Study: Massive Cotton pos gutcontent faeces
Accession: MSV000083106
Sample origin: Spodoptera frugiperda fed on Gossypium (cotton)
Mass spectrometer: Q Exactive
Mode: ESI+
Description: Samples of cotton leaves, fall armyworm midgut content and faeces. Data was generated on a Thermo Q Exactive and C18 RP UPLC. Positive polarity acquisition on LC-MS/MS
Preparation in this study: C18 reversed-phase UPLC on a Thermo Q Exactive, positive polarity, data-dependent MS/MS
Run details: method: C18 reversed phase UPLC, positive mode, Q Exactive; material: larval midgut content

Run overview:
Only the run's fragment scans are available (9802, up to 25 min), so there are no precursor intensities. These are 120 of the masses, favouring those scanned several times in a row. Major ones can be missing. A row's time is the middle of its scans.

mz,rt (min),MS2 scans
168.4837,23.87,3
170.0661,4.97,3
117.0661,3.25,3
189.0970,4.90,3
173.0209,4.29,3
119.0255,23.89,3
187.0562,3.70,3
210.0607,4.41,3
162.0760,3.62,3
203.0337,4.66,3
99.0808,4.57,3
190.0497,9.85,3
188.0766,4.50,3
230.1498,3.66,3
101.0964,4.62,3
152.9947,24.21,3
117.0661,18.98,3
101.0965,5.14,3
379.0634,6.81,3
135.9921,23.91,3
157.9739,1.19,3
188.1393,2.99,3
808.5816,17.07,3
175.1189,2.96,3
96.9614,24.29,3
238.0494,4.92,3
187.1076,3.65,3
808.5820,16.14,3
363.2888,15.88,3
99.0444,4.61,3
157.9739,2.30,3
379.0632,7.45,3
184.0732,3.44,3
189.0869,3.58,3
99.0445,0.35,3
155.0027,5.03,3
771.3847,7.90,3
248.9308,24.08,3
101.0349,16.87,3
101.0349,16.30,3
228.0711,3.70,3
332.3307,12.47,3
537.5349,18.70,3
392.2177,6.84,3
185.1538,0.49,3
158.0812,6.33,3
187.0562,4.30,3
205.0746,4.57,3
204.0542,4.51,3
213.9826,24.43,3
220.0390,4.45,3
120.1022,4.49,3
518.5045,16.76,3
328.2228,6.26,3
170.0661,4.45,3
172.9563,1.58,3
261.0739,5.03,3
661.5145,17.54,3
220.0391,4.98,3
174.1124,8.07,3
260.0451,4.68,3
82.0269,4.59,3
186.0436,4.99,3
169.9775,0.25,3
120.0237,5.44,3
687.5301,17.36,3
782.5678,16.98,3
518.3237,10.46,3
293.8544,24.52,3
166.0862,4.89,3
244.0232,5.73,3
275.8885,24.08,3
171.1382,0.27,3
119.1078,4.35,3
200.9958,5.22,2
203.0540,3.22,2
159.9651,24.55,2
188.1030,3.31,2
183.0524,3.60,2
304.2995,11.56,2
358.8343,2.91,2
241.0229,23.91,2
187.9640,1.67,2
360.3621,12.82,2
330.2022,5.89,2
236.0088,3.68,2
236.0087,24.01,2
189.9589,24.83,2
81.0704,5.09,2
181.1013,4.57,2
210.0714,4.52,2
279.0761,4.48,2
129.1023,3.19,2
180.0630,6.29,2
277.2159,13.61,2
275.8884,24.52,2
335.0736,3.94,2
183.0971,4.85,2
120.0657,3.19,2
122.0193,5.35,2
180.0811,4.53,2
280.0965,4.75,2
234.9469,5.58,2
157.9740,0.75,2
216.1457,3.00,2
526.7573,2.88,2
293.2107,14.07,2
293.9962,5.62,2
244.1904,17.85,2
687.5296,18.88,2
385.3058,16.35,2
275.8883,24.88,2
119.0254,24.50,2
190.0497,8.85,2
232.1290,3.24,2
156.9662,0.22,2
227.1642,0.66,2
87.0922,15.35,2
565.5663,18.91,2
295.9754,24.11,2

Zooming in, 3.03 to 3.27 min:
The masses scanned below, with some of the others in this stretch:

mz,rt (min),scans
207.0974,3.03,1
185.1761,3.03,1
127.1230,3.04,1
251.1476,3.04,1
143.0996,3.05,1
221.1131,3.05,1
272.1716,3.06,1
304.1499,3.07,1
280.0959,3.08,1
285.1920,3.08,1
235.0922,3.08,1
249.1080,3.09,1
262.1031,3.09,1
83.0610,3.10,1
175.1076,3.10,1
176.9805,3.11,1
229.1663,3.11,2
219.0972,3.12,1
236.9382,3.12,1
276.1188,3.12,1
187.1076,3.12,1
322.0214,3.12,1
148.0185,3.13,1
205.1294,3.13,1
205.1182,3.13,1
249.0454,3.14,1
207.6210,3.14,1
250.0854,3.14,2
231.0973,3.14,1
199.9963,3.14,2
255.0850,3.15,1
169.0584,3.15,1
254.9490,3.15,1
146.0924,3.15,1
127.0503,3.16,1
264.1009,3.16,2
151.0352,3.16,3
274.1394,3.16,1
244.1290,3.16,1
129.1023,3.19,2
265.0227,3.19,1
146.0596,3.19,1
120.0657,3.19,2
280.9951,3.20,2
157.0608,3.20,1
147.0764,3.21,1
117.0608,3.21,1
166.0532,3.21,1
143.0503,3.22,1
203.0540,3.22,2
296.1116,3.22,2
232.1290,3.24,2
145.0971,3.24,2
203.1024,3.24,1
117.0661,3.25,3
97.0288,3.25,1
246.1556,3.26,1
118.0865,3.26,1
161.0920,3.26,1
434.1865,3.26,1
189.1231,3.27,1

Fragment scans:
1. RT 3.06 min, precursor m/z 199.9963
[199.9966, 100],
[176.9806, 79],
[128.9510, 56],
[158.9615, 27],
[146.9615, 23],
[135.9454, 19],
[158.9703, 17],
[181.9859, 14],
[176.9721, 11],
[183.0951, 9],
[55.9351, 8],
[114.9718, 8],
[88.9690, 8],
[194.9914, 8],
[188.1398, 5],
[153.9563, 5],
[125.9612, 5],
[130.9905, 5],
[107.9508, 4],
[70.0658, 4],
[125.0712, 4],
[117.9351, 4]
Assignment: Reads as inorganic or metal-containing ion. Estimated probability 0.80.

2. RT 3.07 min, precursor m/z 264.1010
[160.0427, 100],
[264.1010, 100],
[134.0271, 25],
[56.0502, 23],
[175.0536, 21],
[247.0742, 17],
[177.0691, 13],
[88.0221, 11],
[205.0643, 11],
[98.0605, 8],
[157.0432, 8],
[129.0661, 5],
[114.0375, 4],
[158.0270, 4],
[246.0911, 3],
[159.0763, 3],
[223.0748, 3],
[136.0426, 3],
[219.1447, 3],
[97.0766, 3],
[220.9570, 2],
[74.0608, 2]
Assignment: Ion C9H18N3O4S+, likely [M+H]+ of C9H17N3O4S; structure open. Estimated probability 0.75. Class: Carboxylic acids and derivatives.
Assigned peaks:
  56.0502 C3H6N+
  88.0221 C3H6NS+
  98.0605 C5H8NO+
  114.0375 C5H8NS+
  129.0661 C5H9N2O2+
  134.0271 C4H8NO2S+
  157.0432 C6H9N2OS+
  158.0270 C6H8NO2S+
  160.0427 C6H10NO2S+
  175.0536 C6H11N2O2S+
  177.0691 C6H13N2O2S+
  205.0643 C7H13N2O3S+
  264.1010 C9H18N3O4S+ precursor

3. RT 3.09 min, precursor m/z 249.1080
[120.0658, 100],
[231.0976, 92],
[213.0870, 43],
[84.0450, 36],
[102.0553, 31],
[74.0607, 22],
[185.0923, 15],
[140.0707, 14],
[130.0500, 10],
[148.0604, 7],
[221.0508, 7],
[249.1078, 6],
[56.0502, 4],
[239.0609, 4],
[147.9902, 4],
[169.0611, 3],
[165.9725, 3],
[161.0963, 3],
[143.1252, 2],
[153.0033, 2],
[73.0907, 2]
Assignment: Putatively Glu-Thr (C9H16N2O6, [M+H]+): CC(O)C(NC(=O)C(N)CCC(=O)O)C(=O)O. (Carboxylic acids and derivatives).
Assigned peaks:
  56.0502 C3H6N+
  74.0607 C3H8NO+
  84.0450 C4H6NO+
  102.0553 C4H8NO2+ from *C(N)CCC(=O)O
  120.0658 C4H10NO3+ from *NC(C(=O)O)C(C)O
  130.0500 C5H8NO3+ from *C(=O)C(N)CCC(=O)O
  140.0707 C7H10NO2+
  169.0611 C7H9N2O3+
  185.0923 C8H13N2O3+
  213.0870 C9H13N2O4+
  231.0976 C9H15N2O5+
  249.1078 C9H17N2O6+ precursor

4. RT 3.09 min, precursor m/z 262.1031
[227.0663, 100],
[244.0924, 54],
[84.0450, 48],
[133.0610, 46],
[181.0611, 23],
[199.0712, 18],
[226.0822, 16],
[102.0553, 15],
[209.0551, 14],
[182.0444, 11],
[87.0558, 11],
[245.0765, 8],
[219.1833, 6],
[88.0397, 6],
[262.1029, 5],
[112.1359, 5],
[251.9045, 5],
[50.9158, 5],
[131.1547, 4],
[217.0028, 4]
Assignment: [M+H]+ of C9H15N3O6; a weak lead is glu-asn, NC(=O)CC(NC(=O)C(N)CCC(=O)O)C(=O)O or something close to it. Estimated probability 0.54. Class: Carboxylic acids and derivatives.
Assigned peaks:
  84.0450 C4H6NO+
  87.0558 C3H7N2O+
  88.0397 C3H6NO2+
  102.0553 C4H8NO2+
  133.0610 C4H9N2O3+
  181.0611 C8H9N2O3+
  182.0444 C8H8NO4+
  199.0712 C8H11N2O4+
  226.0822 C9H12N3O4+
  227.0663 C9H11N2O5+
  262.1029 C9H16N3O6+ precursor

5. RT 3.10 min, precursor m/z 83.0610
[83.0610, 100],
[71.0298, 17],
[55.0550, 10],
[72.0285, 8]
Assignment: Best ion formula, uncertain: C4H7N2+.

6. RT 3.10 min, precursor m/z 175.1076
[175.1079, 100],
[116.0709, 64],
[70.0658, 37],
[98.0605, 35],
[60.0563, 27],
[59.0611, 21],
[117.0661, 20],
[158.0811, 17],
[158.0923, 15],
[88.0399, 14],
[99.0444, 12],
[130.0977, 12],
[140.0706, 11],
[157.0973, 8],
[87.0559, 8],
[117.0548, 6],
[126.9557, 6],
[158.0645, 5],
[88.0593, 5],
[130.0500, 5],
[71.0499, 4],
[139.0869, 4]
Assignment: Ion C7H15N2O3+, likely [M+H]+ of C7H14N2O3; structure open. Estimated probability 0.94.
Assigned peaks:
  59.0611 C2H7N2+
  70.0658 C4H8N+
  71.0499 C4H7O+
  87.0559 C3H7N2O+
  88.0399 C3H6NO2+
  98.0605 C5H8NO+
  99.0444 C5H7O2+
  116.0709 C5H10NO2+
  117.0548 C5H9O3+
  117.0661 C4H9N2O2+
  130.0500 C5H8NO3+
  139.0869 C7H11N2O+
  140.0706 C7H10NO2+
  157.0973 C7H13N2O2+
  158.0811 C7H12NO3+
  175.1079 C7H15N2O3+ precursor

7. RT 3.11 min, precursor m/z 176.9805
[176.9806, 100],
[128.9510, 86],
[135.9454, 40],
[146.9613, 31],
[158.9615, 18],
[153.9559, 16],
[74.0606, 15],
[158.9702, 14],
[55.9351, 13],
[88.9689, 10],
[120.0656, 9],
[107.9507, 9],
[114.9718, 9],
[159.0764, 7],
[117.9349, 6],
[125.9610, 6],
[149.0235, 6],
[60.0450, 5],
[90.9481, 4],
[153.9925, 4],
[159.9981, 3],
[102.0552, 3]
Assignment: Reads as inorganic or metal-containing ion. Estimated probability 0.80.

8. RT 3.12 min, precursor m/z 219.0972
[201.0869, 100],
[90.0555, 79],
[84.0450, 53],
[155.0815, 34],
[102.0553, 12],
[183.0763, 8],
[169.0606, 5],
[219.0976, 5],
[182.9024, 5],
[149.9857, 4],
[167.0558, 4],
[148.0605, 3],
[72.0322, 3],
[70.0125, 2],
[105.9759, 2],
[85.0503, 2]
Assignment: [M+H]+ of C8H14N2O5; a weak lead is r-glutamyl alanine, CC(NC(=O)C(N)CCC(=O)O)C(=O)O or something close to it. Estimated probability 0.68. Class: Carboxylic acids and derivatives.
Assigned peaks:
  84.0450 C4H6NO+
  90.0555 C3H8NO2+
  102.0553 C4H8NO2+
  155.0815 C7H11N2O2+
  169.0606 C7H9N2O3+
  183.0763 C8H11N2O3+
  201.0869 C8H13N2O4+
  219.0976 C8H15N2O5+ precursor

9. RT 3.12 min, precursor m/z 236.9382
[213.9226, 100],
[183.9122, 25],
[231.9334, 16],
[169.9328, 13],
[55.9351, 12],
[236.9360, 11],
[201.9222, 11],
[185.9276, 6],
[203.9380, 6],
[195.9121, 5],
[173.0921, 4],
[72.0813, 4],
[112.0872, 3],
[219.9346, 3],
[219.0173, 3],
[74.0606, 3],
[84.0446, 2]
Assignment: Reads as inorganic or metal-containing ion. Estimated probability 0.80.

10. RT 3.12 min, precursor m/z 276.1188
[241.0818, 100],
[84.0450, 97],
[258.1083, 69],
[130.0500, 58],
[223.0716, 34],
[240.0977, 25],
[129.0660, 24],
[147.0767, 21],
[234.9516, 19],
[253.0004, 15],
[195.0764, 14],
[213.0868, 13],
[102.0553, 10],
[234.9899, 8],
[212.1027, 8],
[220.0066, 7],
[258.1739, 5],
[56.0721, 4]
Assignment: The ion is C10H18N3O6+. Estimated probability 1.00. Class: Carboxylic acids and derivatives.
Assigned peaks:
  84.0450 C4H6NO+
  102.0553 C4H8NO2+
  129.0660 C5H9N2O2+
  130.0500 C5H8NO3+
  147.0767 C5H11N2O3+
  195.0764 C9H11N2O3+
  212.1027 C9H14N3O3+
  213.0868 C9H13N2O4+
  223.0716 C10H11N2O4+
  240.0977 C10H14N3O4+
  241.0818 C10H13N2O5+
  258.1083 C10H16N3O5+

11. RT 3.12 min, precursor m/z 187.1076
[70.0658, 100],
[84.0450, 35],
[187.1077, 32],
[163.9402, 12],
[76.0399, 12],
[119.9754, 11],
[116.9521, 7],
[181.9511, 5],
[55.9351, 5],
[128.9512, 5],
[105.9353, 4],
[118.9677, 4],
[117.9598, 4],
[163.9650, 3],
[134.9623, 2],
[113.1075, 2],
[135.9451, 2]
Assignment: Best ion formula, uncertain: C8H15N2O3+. Estimated probability 0.63.
Assigned peaks:
  70.0658 C4H8N+
  76.0399 C2H6NO2+
  84.0450 C4H6NO+
  187.1077 C8H15N2O3+ precursor

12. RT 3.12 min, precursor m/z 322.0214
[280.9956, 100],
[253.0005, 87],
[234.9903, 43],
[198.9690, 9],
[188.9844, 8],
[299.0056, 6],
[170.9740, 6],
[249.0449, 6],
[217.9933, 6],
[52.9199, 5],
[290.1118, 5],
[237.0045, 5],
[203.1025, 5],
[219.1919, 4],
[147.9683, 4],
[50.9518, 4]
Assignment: Formula candidates: C8H15NNaO7P2+, score 0.44. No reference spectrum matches.

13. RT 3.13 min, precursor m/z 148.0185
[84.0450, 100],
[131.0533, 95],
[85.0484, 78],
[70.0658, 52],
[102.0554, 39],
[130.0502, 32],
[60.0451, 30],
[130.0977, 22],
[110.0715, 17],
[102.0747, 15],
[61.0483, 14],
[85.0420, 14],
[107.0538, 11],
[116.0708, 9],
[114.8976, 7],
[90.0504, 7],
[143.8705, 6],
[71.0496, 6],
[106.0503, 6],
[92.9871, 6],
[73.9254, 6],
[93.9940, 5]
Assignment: Small ions: 84.0450 C4H6NO+, 71.0496 C4H7O+. No formula scored well. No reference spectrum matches.

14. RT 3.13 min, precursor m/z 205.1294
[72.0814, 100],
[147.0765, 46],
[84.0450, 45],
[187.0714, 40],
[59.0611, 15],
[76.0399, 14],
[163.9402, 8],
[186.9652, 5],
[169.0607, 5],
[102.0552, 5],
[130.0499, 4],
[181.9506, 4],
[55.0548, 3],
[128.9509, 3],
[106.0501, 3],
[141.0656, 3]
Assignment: Best ion formula, uncertain: C7H17N4O3+. Estimated probability 0.51.
Assigned peaks:
  59.0611 C2H7N2+
  72.0814 C4H10N+
  76.0399 C2H6NO2+
  84.0450 C4H6NO+
  102.0552 C4H8NO2+
  130.0499 C5H8NO3+
  147.0765 C5H11N2O3+

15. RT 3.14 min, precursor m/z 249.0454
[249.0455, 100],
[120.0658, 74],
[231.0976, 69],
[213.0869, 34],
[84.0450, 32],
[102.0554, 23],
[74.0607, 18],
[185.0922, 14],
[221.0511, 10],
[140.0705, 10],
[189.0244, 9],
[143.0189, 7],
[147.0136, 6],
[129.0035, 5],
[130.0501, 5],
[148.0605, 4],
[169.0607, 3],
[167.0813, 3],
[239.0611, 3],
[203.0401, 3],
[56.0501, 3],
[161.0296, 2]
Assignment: Neutral losses: CO to 221.0511, C2H4O2 to 189.0244. No formula scored well. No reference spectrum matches.

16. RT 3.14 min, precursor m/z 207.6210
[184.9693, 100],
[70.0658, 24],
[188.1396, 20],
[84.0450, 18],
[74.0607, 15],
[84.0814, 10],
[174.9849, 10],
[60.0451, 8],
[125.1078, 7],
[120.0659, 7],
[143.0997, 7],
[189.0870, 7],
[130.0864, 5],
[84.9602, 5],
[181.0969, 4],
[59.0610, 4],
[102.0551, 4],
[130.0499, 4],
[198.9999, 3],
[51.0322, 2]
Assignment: No formula scored well. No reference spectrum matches.

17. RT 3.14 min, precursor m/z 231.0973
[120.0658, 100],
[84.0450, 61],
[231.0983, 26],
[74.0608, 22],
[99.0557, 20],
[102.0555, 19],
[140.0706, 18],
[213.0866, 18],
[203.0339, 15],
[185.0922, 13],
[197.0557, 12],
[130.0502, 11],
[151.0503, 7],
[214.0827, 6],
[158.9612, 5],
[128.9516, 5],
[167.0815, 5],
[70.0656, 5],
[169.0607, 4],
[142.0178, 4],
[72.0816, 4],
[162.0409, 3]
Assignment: Elutes with scan 3, and the two masses fit one molecule, C9H16N2O6, as [M+H]+ there and [M+H-H2O]+ here. So this ion is probably C9H15N2O5+.
Assigned peaks:
  70.0656 C4H8N+
  74.0608 C3H8NO+
  84.0450 C4H6NO+
  99.0557 C4H7N2O+
  102.0555 C4H8NO2+
  120.0658 C4H10NO3+
  130.0502 C5H8NO3+
  140.0706 C7H10NO2+
  151.0503 C7H7N2O2+
  167.0815 C8H11N2O2+
  169.0607 C7H9N2O3+
  185.0922 C8H13N2O3+
  197.0557 C8H9N2O4+
  231.0983 C9H15N2O5+ precursor

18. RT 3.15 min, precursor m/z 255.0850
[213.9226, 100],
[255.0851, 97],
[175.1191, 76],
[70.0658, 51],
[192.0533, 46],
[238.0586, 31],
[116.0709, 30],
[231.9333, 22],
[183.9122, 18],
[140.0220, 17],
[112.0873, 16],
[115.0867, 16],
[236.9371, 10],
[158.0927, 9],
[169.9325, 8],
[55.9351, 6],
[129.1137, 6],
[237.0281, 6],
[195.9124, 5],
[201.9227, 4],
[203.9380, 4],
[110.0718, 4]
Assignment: Ion C6H16N4O5P+, likely [M+H]+ of C6H15N4O5P; structure open. Estimated probability 0.98. Class: Carboxylic acids and derivatives.
Structure candidates for C6H15N4O5P [M+H]+, most likely first:
  Phospho-arginine, N=C(NCCCC(N)C(=O)O)NP(=O)(O)O, p=0.63
  none of these, p=0.37
Assigned peaks:
  70.0658 C4H8N+
  110.0718 C5H8N3+
  112.0873 C5H10N3+
  115.0867 C5H11N2O+
  116.0709 C5H10NO2+
  129.1137 C5H13N4+
  158.0927 C6H12N3O2+
  175.1191 C6H15N4O2+
  192.0533 C5H11N3O3P+
  238.0586 C6H13N3O5P+
  255.0851 C6H16N4O5P+ precursor

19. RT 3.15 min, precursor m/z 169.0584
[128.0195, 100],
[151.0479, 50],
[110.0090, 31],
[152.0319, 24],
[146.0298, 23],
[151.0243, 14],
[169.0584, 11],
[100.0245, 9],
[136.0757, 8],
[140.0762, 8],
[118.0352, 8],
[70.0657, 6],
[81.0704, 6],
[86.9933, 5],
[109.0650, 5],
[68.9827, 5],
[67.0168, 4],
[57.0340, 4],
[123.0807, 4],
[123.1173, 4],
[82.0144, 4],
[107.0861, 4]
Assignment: [M+Na]+ of C5H10N2O3; a weak lead is Glutamine, NC(=O)CCC(N)C(=O)O or something close to it. Estimated probability 0.58.
Structure candidates for C5H10N2O3 [M+Na]+, most likely first:
  Glutamine, NC(=O)CCC(N)C(=O)O, p=0.37
  Isoglutamine, NC(=O)C(N)CCC(=O)O, p=0.04
  none of these, p=0.59
Assigned peaks:
  57.0340 C3H5O+
  70.0657 C4H8N+
  151.0479 C5H8N2NaO2+
  152.0319 C5H7NNaO3+
  169.0584 C5H10N2NaO3+ precursor

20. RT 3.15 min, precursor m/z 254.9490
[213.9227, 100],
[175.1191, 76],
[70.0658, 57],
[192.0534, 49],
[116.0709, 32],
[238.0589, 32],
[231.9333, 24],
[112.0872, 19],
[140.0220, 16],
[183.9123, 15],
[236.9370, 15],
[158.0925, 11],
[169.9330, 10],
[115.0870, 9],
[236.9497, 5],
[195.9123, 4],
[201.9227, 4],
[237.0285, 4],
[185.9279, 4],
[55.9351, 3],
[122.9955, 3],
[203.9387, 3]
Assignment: Reads as iron adduct ion (FeC4H9NO6S+). Estimated probability 0.63.

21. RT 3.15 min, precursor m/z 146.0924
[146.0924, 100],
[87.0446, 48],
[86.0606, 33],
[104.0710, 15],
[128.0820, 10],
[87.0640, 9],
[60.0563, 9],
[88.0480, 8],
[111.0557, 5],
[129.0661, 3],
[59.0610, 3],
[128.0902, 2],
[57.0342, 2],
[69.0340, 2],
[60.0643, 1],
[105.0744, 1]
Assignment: Level 2: 4-guanidinobutanoic acid | C5H11N3O2 | [M+H]+ | N=C(N)NCCCC(=O)O. Compound class: Organic acids and derivatives / Carboxylic acids and derivatives.
Assigned peaks:
  69.0340 C4H5O+
  86.0606 C4H8NO+
  87.0446 C4H7O2+ from *CCCC(=O)O
  104.0710 C4H10NO2+
  111.0557 C5H7N2O+
  128.0820 C5H10N3O+
  129.0661 C5H9N2O2+
  146.0924 C5H12N3O2+ precursor

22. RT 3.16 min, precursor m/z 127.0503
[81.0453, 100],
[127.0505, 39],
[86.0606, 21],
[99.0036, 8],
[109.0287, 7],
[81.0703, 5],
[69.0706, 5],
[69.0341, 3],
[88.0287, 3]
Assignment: Ion C5H7N2O2+, likely [M+H]+ of C5H6N2O2; structure open. Estimated probability 0.94.
Structure candidates for C5H6N2O2 [M+H]+, most likely first:
  4-imidazoleacetic acid, O=C(O)Cc1cnc[nH]1, p=0.16
  1-Imidazoleacetic acid, O=C(O)Cn1ccnc1, p=0.03
  none of these, p=0.81
Assigned peaks:
  81.0453 C4H5N2+
  127.0505 C5H7N2O2+ precursor

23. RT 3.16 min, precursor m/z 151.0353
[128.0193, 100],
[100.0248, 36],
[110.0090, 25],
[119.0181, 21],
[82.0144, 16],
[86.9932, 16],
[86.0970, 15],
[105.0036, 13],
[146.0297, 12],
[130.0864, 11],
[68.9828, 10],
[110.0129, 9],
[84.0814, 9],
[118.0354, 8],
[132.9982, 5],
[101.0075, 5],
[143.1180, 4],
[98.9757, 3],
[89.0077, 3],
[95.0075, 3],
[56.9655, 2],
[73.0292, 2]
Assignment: Reads as magnesium adduct ion (MgC5H7N2O2+). This scan alone may not settle the call. Estimated probability 0.82.

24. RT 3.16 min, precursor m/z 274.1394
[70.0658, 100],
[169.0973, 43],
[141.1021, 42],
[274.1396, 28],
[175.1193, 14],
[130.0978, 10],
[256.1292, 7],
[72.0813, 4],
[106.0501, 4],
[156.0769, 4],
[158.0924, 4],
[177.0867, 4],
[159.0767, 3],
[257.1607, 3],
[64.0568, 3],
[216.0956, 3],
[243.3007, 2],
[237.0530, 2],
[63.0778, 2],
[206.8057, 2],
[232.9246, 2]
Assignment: Ion C11H20N3O5+, likely [M+H]+ of C11H19N3O5; structure open. Estimated probability 0.95. Class: Polypeptides.
Structure candidates for C11H19N3O5 [M+H]+, most likely first:
  Pro-Ala-Ser, CC(NC(=O)C1CCCN1)C(=O)NC(CO)C(=O)O, p=0.16
  Ala-Pro-Ser, CC(N)C(=O)N1CCCC1C(=O)NC(CO)C(=O)O, p=0.05
  none of these, p=0.79
Assigned peaks:
  70.0658 C4H8N+
  72.0813 C4H10N+
  106.0501 C3H8NO3+
  130.0978 C5H12N3O+
  141.1021 C7H13N2O+
  169.0973 C8H13N2O2+
  256.1292 C11H18N3O4+
  274.1396 C11H20N3O5+ precursor

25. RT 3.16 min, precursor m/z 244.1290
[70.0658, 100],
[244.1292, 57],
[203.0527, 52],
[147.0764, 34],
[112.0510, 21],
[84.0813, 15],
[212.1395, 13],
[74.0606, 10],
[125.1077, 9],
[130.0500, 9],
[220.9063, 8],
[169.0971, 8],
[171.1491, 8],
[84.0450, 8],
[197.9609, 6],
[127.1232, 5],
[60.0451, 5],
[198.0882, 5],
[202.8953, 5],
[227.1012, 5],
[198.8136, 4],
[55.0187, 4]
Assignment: Ion C10H18N3O4+, likely [M+H]+ of C10H17N3O4; structure open. Estimated probability 0.77. Class: Carboxylic acids and derivatives.
Assigned peaks:
  55.0187 C3H3O+
  60.0451 C2H6NO+
  70.0658 C4H8N+
  74.0606 C3H8NO+
  84.0450 C4H6NO+
  84.0813 C5H10N+
  112.0510 C4H6N3O+
  125.1077 C7H13N2+
  127.1232 C7H15N2+
  130.0500 C5H8NO3+
  147.0764 C5H11N2O3+
  169.0971 C8H13N2O2+
  198.0882 C8H12N3O3+
  244.1292 C10H18N3O4+ precursor

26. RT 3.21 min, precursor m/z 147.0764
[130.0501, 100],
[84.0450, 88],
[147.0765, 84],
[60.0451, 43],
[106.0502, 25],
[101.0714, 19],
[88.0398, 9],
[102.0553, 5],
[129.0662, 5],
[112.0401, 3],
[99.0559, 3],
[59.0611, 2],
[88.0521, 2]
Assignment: Appears at about the same time as scan 19, and the two masses fit one molecule, C5H10N2O3, as [M+Na]+ there and [M+H]+ here. [M+H]+ of C5H10N2O3, probably Glutamine, NC(=O)CCC(N)C(=O)O. Estimated probability 0.78. Class: Carboxylic acids and derivatives.
Structure candidates for C5H10N2O3 [M+H]+, most likely first:
  Glutamine, NC(=O)CCC(N)C(=O)O, p=0.78
  none of these, p=0.22
Assigned peaks:
  60.0451 C2H6NO+
  84.0450 C4H6NO+
  88.0398 C3H6NO2+
  101.0714 C4H9N2O+
  102.0553 C4H8NO2+
  106.0502 C3H8NO3+
  129.0662 C5H9N2O2+
  130.0501 C5H8NO3+
  147.0765 C5H11N2O3+ precursor

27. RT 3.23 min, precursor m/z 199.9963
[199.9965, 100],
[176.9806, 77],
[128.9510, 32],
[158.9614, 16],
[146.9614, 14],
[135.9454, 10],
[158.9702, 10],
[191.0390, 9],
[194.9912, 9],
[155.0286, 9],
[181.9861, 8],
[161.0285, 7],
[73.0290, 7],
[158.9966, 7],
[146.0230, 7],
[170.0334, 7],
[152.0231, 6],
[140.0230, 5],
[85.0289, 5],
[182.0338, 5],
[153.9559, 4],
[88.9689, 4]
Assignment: Reads as inorganic or metal-containing ion. Estimated probability 0.80.

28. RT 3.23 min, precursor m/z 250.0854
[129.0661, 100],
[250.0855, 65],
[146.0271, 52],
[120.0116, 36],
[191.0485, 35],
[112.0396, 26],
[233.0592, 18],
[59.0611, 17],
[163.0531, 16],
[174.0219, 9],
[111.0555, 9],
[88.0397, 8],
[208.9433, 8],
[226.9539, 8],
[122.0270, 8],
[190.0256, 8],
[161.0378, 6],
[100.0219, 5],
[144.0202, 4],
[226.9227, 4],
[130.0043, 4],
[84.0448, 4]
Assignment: Ion C8H16N3O4S+, likely [M+H]+ of C8H15N3O4S; structure open. Estimated probability 0.95. Class: Carboxylic acids and derivatives.
Structure candidates for C8H15N3O4S [M+H]+, most likely first:
  CC(N)=NC(CSCC(N)C(=O)O)C(=O)O (in silico), p=0.19
  none of these, p=0.81
Assigned peaks:
  59.0611 C2H7N2+
  88.0397 C3H6NO2+
  100.0219 C4H6NS+
  111.0555 C5H7N2O+
  112.0396 C5H6NO2+
  120.0116 C3H6NO2S+
  122.0270 C3H8NO2S+
  129.0661 C5H9N2O2+
  146.0271 C5H8NO2S+
  161.0378 C5H9N2O2S+
  163.0531 C5H11N2O2S+
  174.0219 C6H8NO3S+
  191.0485 C6H11N2O3S+
  233.0592 C8H13N2O4S+
  250.0855 C8H16N3O4S+ precursor

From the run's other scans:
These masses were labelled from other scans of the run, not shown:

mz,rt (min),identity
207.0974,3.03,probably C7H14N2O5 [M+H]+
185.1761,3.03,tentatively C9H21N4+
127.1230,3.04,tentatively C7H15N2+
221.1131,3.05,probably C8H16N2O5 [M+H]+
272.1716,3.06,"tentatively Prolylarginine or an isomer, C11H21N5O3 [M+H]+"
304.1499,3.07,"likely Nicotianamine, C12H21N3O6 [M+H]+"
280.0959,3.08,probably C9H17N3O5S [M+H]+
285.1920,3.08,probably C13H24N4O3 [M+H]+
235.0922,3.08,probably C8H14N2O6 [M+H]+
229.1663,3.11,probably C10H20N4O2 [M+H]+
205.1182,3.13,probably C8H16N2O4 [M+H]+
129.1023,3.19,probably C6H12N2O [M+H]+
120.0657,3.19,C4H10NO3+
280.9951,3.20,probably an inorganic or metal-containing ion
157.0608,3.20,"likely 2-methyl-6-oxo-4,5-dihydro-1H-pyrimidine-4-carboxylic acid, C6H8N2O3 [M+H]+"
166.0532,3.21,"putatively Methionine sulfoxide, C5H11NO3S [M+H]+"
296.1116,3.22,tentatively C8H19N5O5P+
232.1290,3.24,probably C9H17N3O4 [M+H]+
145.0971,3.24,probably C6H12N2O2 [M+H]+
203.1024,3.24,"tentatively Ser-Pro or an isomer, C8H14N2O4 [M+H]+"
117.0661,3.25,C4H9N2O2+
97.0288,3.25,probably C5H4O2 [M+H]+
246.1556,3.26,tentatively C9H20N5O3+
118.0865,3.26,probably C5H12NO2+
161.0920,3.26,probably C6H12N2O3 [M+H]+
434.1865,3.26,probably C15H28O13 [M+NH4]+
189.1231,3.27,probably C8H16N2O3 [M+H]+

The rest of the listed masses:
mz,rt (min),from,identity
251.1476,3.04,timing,probably [M+Na]+ of the molecule that gives 229.1663 (C10H20N4O2)
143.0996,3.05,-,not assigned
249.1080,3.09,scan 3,"putatively Glu-Thr, C9H16N2O6 [M+H]+"
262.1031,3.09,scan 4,"tentatively glu-asn or an isomer, C9H15N3O6 [M+H]+"
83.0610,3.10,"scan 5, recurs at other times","tentatively C4H7N2+ (perhaps background, or a peak's tail)"
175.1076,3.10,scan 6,probably C7H14N2O3 [M+H]+
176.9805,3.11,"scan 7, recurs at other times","probably an inorganic or metal-containing ion (perhaps background, or a peak's tail)"
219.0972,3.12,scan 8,"tentatively r-glutamyl alanine or an isomer, C8H14N2O5 [M+H]+"
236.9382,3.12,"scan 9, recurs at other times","probably an inorganic or metal-containing ion (perhaps background, or a peak's tail)"
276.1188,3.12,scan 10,C10H18N3O6+
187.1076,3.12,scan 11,tentatively C8H15N2O3+
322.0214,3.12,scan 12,not assigned
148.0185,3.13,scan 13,not assigned
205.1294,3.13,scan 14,tentatively C7H17N4O3+
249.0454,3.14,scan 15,not assigned
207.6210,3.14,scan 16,not assigned
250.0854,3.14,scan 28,probably C8H15N3O4S [M+H]+
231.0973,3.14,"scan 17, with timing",probably [M+H-H2O]+ of the molecule that gives 249.1080 (putatively Glu-Thr)
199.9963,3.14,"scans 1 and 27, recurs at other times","probably an inorganic or metal-containing ion (perhaps background, or a peak's tail)"
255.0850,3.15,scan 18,probably C6H15N4O5P [M+H]+
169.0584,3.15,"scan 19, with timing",probably [M+Na]+ of the molecule that gives 147.0764 (likely Glutamine)
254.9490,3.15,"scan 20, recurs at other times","probably an iron adduct ion (perhaps background, or a peak's tail)"
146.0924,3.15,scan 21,"putatively 4-guanidinobutanoic acid, C5H11N3O2 [M+H]+"
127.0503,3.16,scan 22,probably C5H6N2O2 [M+H]+
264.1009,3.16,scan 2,probably C9H17N3O4S [M+H]+
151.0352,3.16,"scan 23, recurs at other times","probably a magnesium adduct ion (perhaps background, or a peak's tail)"
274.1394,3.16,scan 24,probably C11H19N3O5 [M+H]+
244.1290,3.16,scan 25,probably C10H17N3O4 [M+H]+
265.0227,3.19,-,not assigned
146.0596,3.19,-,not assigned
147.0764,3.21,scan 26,"likely Glutamine, C5H10N2O3 [M+H]+"
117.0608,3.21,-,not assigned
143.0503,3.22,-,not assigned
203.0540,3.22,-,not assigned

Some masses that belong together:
- At 3.09 min, 2 masses probably come from one molecule, putatively Glu-Thr (C9H16N2O6): 249.1080 [M+H]+ and 231.0973 [M+H-H2O]+.
- At 3.11 min, 2 masses probably come from one molecule, C10H20N4O2: 229.1663 [M+H]+ and 251.1476 [M+Na]+.
- At 3.21 min, 2 masses probably come from one molecule, likely Glutamine (C5H10N2O3): 147.0764 [M+H]+ and 169.0584 [M+Na]+.